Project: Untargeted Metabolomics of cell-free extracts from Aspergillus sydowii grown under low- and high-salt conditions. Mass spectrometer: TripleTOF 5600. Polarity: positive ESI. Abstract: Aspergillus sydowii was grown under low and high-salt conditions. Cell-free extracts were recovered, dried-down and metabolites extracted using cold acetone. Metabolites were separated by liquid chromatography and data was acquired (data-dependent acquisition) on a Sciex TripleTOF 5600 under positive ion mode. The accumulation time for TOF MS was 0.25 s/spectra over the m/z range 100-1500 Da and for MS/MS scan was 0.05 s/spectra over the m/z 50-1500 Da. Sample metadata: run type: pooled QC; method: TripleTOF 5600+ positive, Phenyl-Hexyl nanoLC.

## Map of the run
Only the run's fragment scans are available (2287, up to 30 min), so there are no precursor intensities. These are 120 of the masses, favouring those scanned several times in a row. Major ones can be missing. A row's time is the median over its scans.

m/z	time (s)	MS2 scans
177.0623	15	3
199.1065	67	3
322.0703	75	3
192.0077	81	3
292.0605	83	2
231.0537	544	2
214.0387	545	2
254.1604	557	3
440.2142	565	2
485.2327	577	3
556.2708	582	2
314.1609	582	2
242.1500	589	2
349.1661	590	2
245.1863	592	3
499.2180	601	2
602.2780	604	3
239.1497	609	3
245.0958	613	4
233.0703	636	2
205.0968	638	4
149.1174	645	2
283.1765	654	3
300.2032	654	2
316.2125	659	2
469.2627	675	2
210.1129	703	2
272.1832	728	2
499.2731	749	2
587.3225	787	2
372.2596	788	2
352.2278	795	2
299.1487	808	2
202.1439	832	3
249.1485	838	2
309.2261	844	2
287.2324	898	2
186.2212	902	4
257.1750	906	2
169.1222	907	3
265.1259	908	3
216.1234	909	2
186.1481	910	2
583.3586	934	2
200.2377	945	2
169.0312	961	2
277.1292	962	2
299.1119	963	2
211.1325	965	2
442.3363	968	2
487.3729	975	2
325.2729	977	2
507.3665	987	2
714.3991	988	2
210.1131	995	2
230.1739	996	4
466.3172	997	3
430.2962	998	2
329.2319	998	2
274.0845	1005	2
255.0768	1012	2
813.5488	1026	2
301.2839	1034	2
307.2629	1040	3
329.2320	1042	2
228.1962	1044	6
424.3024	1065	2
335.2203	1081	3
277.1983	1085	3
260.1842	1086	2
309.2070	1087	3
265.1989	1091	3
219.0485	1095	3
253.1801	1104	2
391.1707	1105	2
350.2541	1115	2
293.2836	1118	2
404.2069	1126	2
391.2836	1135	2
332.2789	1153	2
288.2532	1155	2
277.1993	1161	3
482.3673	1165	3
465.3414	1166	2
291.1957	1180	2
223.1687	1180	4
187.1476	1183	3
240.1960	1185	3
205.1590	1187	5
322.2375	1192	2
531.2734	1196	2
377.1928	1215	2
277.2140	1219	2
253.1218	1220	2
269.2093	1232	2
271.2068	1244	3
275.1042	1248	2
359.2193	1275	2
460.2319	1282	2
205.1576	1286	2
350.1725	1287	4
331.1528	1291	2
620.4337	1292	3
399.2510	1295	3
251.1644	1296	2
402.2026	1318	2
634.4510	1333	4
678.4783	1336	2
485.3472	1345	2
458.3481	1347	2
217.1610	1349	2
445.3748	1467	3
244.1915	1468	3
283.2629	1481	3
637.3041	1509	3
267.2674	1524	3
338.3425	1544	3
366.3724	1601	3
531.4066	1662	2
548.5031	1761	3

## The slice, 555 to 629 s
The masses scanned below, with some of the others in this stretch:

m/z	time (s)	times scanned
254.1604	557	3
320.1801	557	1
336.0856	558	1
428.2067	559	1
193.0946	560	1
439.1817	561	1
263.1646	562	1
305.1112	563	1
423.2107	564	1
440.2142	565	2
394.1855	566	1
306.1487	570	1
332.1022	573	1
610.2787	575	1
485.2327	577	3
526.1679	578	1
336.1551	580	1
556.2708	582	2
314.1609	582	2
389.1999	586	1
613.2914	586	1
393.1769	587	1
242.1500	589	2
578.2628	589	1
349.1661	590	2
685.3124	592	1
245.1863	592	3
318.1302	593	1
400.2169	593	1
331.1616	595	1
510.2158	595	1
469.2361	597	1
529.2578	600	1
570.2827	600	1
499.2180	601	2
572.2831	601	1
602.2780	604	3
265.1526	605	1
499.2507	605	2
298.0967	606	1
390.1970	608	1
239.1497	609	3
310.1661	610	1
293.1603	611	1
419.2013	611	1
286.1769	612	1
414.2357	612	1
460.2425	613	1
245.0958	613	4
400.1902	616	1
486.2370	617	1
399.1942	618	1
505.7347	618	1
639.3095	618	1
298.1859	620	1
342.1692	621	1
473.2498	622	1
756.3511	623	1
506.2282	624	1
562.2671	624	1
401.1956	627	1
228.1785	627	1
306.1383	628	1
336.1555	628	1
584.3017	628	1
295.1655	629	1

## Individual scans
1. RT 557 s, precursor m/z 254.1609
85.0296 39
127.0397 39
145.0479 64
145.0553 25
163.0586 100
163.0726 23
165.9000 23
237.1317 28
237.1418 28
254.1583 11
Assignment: Ion formula probably C10H24NO6+. Some main peaks are unassigned, so the spectrum may be mixed.

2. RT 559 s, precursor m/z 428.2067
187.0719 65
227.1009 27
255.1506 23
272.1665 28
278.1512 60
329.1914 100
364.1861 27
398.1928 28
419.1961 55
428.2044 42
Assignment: No confident formula. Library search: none.

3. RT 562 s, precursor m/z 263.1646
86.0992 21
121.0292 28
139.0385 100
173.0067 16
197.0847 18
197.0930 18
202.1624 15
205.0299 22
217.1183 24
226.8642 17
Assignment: Ion formula probably C16H23O3+.

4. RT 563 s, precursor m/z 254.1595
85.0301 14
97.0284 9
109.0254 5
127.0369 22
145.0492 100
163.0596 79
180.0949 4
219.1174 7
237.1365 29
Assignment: Ion formula probably C10H24NO6+. Some main peaks are unassigned, so the spectrum may be mixed.

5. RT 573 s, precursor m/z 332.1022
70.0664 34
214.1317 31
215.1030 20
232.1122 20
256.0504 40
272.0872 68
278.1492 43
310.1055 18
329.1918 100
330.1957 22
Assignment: Low-mass fragments fit 70.0664 C4H8N+. No confident formula. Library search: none.

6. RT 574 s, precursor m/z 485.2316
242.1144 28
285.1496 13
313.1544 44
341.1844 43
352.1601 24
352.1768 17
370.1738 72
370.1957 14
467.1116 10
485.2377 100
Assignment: C20H33N6O8+; most likely C20H32N6O8 as [M+H]+. No structure assigned. Confidence 0.91. Likely class: Polypeptides.
Peak formulas, by exact mass: 242.1144 = C10H16N3O4+; 341.1844 = C15H25N4O5+; 370.1738 = C15H24N5O6+; 485.2377 = C20H33N6O8+ precursor
Chance of each structure for C20H32N6O8 [M+H]+: CC(NC(=O)C1CCCN1C(=O)CNC(=O)C(N)CO)C(=O)NCC(=O)N1CCCC1C(=O)O (in silico) 22%; not listed 78%

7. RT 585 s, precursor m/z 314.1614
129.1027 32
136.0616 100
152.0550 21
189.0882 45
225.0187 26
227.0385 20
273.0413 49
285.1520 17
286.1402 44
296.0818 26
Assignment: No confident formula. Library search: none.

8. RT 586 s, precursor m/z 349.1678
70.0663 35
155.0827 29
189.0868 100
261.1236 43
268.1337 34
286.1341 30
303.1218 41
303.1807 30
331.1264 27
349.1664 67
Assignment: Low-mass fragments fit 70.0663 C4H8N+. No confident formula. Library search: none.

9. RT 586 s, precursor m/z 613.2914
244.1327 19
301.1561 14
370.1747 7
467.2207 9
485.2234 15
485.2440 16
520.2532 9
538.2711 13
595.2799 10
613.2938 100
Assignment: C25H41N8O10+; most likely C25H40N8O10 as [M+H]+. No structure assigned. Confidence 0.86. Likely class: Polypeptides. This scan alone may not settle the call.
Peak formulas, by exact mass: 520.2532 = C23H34N7O7+; 595.2799 = C25H39N8O9+; 613.2938 = C25H41N8O10+ precursor

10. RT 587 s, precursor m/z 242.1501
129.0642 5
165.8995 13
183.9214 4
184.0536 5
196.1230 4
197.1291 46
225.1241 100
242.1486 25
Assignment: Mass differences fit NH3 to 225.1241, CH3NO to 197.1291. Candidate ion formulas, none certain: C11H20N3O3+, score 0.93. Top candidate: [M+H]+ of C11H19N3O3. If C11H20N3O3+: assigned product ions: 225.1241 C11H17N2O3+, 197.1291 C10H17N2O2+. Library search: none.

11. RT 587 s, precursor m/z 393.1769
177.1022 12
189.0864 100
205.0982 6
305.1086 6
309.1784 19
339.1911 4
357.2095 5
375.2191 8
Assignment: C18H25N4O6+; most likely C18H24N4O6 as [M+H]+. No structure assigned. Confidence 0.93. Likely class: Carboxylic acids and derivatives.
Peak formulas, by exact mass: 177.1022 = C10H13N2O+; 189.0864 = C7H13N2O4+; 205.0982 = C11H13N2O2+
Chance of each structure for C18H24N4O6 [M+H]+: NC(Cc1ccccc1)C(=O)NCC(=O)N1CC(O)CC1C(=O)NCC(=O)O (in silico) 19%; NCC(=O)NC(Cc1ccccc1)C(=O)N1CC(O)CC1C(=O)NCC(=O)O (in silico) 3%; not listed 78%

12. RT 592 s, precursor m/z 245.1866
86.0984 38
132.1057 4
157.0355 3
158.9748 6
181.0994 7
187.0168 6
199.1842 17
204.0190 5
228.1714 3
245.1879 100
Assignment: Ion formula C12H25N2O3+; adduct and structure open. This scan alone may not settle the call.

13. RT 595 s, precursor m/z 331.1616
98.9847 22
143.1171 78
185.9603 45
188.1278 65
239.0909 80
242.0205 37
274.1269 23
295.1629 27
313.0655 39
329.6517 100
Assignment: No confident formula. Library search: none.

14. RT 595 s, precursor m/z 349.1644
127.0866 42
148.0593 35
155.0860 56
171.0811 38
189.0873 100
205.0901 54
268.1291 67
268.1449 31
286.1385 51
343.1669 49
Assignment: No confident formula. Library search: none.

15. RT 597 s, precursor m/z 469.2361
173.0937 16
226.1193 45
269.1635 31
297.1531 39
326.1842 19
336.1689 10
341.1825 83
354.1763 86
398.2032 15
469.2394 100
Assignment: C20H33N6O7+; most likely C20H32N6O7 as [M+H]+. No structure assigned. Confidence 0.94. Likely class: Polypeptides.
Peak formulas, by exact mass: 173.0937 = C7H13N2O3+; 226.1193 = C10H16N3O3+; 297.1531 = C8H21N6O6+; 326.1842 = C14H24N5O4+; 336.1689 = C15H22N5O4+; 354.1763 = C15H24N5O5+; 398.2032 = C17H28N5O6+; 469.2394 = C20H33N6O7+ precursor
Chance of each structure for C20H32N6O7 [M+H]+: CC(N)C(=O)NCC(=O)N1CCCC1C(=O)NC(C)C(=O)NCC(=O)N1CCCC1C(=O)O (in silico) 21%; not listed 79%

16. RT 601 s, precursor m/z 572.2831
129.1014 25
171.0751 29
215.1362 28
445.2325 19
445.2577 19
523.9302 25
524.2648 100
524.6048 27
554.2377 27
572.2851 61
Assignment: No confident formula. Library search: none.

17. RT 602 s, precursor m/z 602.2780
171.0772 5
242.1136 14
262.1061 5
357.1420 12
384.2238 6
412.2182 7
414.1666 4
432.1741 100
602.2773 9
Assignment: C24H40N7O11+; most likely C24H39N7O11 as [M+H]+. No structure assigned. Confidence 0.95.
Peak formulas, by exact mass: 171.0772 = C7H11N2O3+; 602.2773 = C24H40N7O11+ precursor

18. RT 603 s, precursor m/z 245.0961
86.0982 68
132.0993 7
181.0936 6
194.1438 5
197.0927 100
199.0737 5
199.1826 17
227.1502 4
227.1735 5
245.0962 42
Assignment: C10H17N2O3S+; most likely C10H16N2O3S as [M+H]+. No structure assigned. This scan alone may not settle the call. Confidence 0.81.
Peak formulas, by exact mass: 86.0982 = C5H12N+; 197.0927 = C9H13N2O3+; 245.0962 = C10H17N2O3S+ precursor
Chance of each structure for C10H16N2O3S [M+H]+: CSCCC1NC(=O)C2CC(O)CN2C1=O 35%; CSCCC1N=C(O)C2CCC(O)N2C1=O (in silico) 5%; CSCCC1NC(=O)C2C(O)CCN2C1=O (in silico) 3%; not listed 57%

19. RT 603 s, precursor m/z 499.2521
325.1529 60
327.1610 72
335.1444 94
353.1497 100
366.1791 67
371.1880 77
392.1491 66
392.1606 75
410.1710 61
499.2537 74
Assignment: No confident formula. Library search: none.

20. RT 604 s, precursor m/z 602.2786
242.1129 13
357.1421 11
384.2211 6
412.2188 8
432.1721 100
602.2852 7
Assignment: C24H40N7O11+; most likely C24H39N7O11 as [M+H]+. No structure assigned. This scan alone may not settle the call. Confidence 0.92.

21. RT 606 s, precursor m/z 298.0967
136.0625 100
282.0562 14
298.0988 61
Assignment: C11H15N5O3S, seen as [M+H]+; assigned to 5'-methylthioadenosine, CSCC1OC(n2cnc3c(N)ncnc32)C(O)C1O. Confidence 0.94. Likely class: 5'-deoxyribonucleosides.
Peak formulas, by exact mass: 136.0625 = C5H6N5+ protonated adenine; 298.0988 = C11H16N5O3S+ precursor
Chance of each structure for C11H15N5O3S [M+H]+: 5'-methylthioadenosine, CSCC1OC(n2cnc3c(N)ncnc32)C(O)C1O 94%; not listed 6%

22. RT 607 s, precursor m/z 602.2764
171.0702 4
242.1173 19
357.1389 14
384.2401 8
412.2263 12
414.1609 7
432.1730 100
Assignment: C24H40N7O11+; most likely C24H39N7O11 as [M+H]+. No structure assigned. This scan alone may not settle the call. Confidence 0.92.

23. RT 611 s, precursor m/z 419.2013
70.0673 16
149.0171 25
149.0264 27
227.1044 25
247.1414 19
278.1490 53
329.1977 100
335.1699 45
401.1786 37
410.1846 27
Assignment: No confident formula. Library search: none.

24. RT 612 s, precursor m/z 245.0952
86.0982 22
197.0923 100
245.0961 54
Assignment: C10H17N2O3S+; most likely C10H16N2O3S as [M+H]+. No structure assigned. Confidence 0.91. Likely class: Carboxylic acids and derivatives. This scan alone may not settle the call.
Peak formulas, by exact mass: 86.0982 = C5H12N+; 197.0923 = C9H13N2O3+; 245.0961 = C10H17N2O3S+ precursor
Chance of each structure for C10H16N2O3S [M+H]+: CSCCC1NC(=O)C2CC(O)CN2C1=O 39%; CSCCC1N=C(O)C2CCC(O)N2C1=O (in silico) 6%; CSCCC1NC(=O)C2C(O)CCN2C1=O (in silico) 3%; not listed 52%

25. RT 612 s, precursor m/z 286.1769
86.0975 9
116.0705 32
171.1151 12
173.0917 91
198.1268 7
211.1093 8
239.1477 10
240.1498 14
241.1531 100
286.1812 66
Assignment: Low-mass fragments fit 116.0705 C5H10NO2+, 86.0975 C5H12N+. Candidate ion formulas, none certain: C13H24N3O4+, score 0.27. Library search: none.

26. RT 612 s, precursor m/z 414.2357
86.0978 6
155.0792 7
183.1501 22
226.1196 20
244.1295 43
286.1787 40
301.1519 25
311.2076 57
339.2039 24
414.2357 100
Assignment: C18H32N5O6+; most likely C18H31N5O6 as [M+H]+. No structure assigned. Confidence 0.96. Likely class: Polypeptides.
Peak formulas, by exact mass: 86.0978 = C5H12N+; 183.1501 = C10H19N2O+; 226.1196 = C10H16N3O3+; 244.1295 = C10H18N3O4+; 286.1787 = C13H24N3O4+; 301.1519 = C12H21N4O5+; 311.2076 = C15H27N4O3+; 339.2039 = C16H27N4O4+; 414.2357 = C18H32N5O6+ precursor

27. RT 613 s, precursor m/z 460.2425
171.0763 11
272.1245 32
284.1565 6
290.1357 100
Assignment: C19H34N5O8+; most likely C19H33N5O8 as [M+H]+. No structure assigned. Confidence 0.95. Likely class: Carboxylic acids and derivatives.
Peak formulas, by exact mass: 171.0763 = C7H11N2O3+; 272.1245 = C11H18N3O5+; 284.1565 = C8H22N5O6+; 290.1357 = C11H20N3O6+

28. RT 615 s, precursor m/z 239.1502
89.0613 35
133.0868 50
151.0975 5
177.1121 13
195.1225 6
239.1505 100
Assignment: Likely pentaethylene glycol, OCCOCCOCCOCCOCCO (C10H22O6, [M+H]+). Confidence 0.89. Likely class: Organooxygen compounds.
Peak formulas, by exact mass: 89.0613 = C4H9O2+ from *CCOCCO; 133.0868 = C6H13O3+ from *CCOCCOCCO; 151.0975 = C6H15O4+ from *OCCOCCOCCO; 177.1121 = C8H17O4+ from *CCOCCOCCOCCO; 195.1225 = C8H19O5+; 239.1505 = C10H23O6+ precursor
Chance of each structure for C10H22O6 [M+H]+: pentaethylene glycol, OCCOCCOCCOCCOCCO 89%; not listed 11%

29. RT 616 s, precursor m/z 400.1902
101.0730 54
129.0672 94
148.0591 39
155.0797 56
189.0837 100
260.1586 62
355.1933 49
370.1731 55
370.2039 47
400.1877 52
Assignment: No confident formula. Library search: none.

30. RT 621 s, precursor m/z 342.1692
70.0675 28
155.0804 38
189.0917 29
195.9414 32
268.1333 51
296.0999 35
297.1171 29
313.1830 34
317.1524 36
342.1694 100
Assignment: Ion formula probably C20H24NO4+. Some main peaks are unassigned, so the spectrum may be mixed.

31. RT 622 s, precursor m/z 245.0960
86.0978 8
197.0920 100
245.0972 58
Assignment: C10H17N2O3S+; most likely C10H16N2O3S as [M+H]+. No structure assigned. Confidence 0.88. Likely class: Carboxylic acids and derivatives. This scan alone may not settle the call.
Peak formulas, by exact mass: 86.0978 = C5H12N+; 197.0920 = C9H13N2O3+; 245.0972 = C10H17N2O3S+ precursor
Chance of each structure for C10H16N2O3S [M+H]+: CSCCC1NC(=O)C2CC(O)CN2C1=O 35%; CSCCC1N=C(O)C2CCC(O)N2C1=O (in silico) 5%; CSCCC1NC(=O)C2C(O)CCN2C1=O (in silico) 3%; not listed 57%

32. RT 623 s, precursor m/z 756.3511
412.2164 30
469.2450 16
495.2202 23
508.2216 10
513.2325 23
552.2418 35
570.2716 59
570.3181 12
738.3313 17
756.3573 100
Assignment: Candidate ion formulas, none certain: C36H54NO16+, score 0.08. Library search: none.

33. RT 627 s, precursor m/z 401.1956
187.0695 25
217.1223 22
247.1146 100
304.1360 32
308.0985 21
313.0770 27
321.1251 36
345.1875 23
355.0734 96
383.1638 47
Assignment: No confident formula. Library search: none.

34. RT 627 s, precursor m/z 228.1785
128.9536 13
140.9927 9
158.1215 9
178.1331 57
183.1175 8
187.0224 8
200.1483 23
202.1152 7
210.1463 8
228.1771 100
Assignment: Mass differences fit C2H4 to 200.1483. No confident formula. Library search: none.

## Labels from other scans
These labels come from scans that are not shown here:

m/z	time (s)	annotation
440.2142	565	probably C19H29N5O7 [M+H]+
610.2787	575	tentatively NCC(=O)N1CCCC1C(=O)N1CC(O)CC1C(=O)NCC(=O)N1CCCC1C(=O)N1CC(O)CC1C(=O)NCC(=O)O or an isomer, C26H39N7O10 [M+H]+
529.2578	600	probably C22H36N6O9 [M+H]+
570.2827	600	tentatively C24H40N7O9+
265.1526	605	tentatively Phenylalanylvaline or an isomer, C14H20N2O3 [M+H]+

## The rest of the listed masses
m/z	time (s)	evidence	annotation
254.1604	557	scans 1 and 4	tentatively C10H24NO6+ (the spectrum may be mixed)
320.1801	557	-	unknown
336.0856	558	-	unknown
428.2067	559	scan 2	unknown
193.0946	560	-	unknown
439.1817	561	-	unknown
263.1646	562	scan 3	tentatively C16H23O3+
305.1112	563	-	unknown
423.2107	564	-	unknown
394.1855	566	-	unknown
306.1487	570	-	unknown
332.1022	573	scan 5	unknown
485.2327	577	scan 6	probably C20H32N6O8 [M+H]+
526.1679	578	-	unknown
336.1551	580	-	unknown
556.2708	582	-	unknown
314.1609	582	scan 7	unknown
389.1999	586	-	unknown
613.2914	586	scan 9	probably C25H40N8O10 [M+H]+
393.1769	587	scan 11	probably C18H24N4O6 [M+H]+
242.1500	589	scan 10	unknown
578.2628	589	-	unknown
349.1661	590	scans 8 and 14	unknown
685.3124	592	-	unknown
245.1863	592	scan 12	probably C12H25N2O3+
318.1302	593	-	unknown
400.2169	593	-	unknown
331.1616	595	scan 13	unknown
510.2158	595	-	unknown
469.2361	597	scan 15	probably C20H32N6O7 [M+H]+
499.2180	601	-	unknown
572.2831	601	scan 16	unknown
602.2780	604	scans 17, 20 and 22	probably C24H39N7O11 [M+H]+
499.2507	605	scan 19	unknown
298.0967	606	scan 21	5'-methylthioadenosine, C11H15N5O3S [M+H]+
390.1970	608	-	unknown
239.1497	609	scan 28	likely pentaethylene glycol, C10H22O6 [M+H]+, usually a lab contaminant
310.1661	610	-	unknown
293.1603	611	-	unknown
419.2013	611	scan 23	unknown
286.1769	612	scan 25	unknown
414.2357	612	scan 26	probably C18H31N5O6 [M+H]+
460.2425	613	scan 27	probably C19H33N5O8 [M+H]+
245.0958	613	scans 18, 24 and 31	probably C10H16N2O3S [M+H]+
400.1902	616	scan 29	unknown
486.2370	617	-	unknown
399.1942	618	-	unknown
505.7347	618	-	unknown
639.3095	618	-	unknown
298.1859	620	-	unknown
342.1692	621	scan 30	tentatively C20H24NO4+ (the spectrum may be mixed)
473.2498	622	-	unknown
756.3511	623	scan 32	unknown
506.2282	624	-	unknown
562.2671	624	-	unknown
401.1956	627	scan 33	unknown
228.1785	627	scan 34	unknown
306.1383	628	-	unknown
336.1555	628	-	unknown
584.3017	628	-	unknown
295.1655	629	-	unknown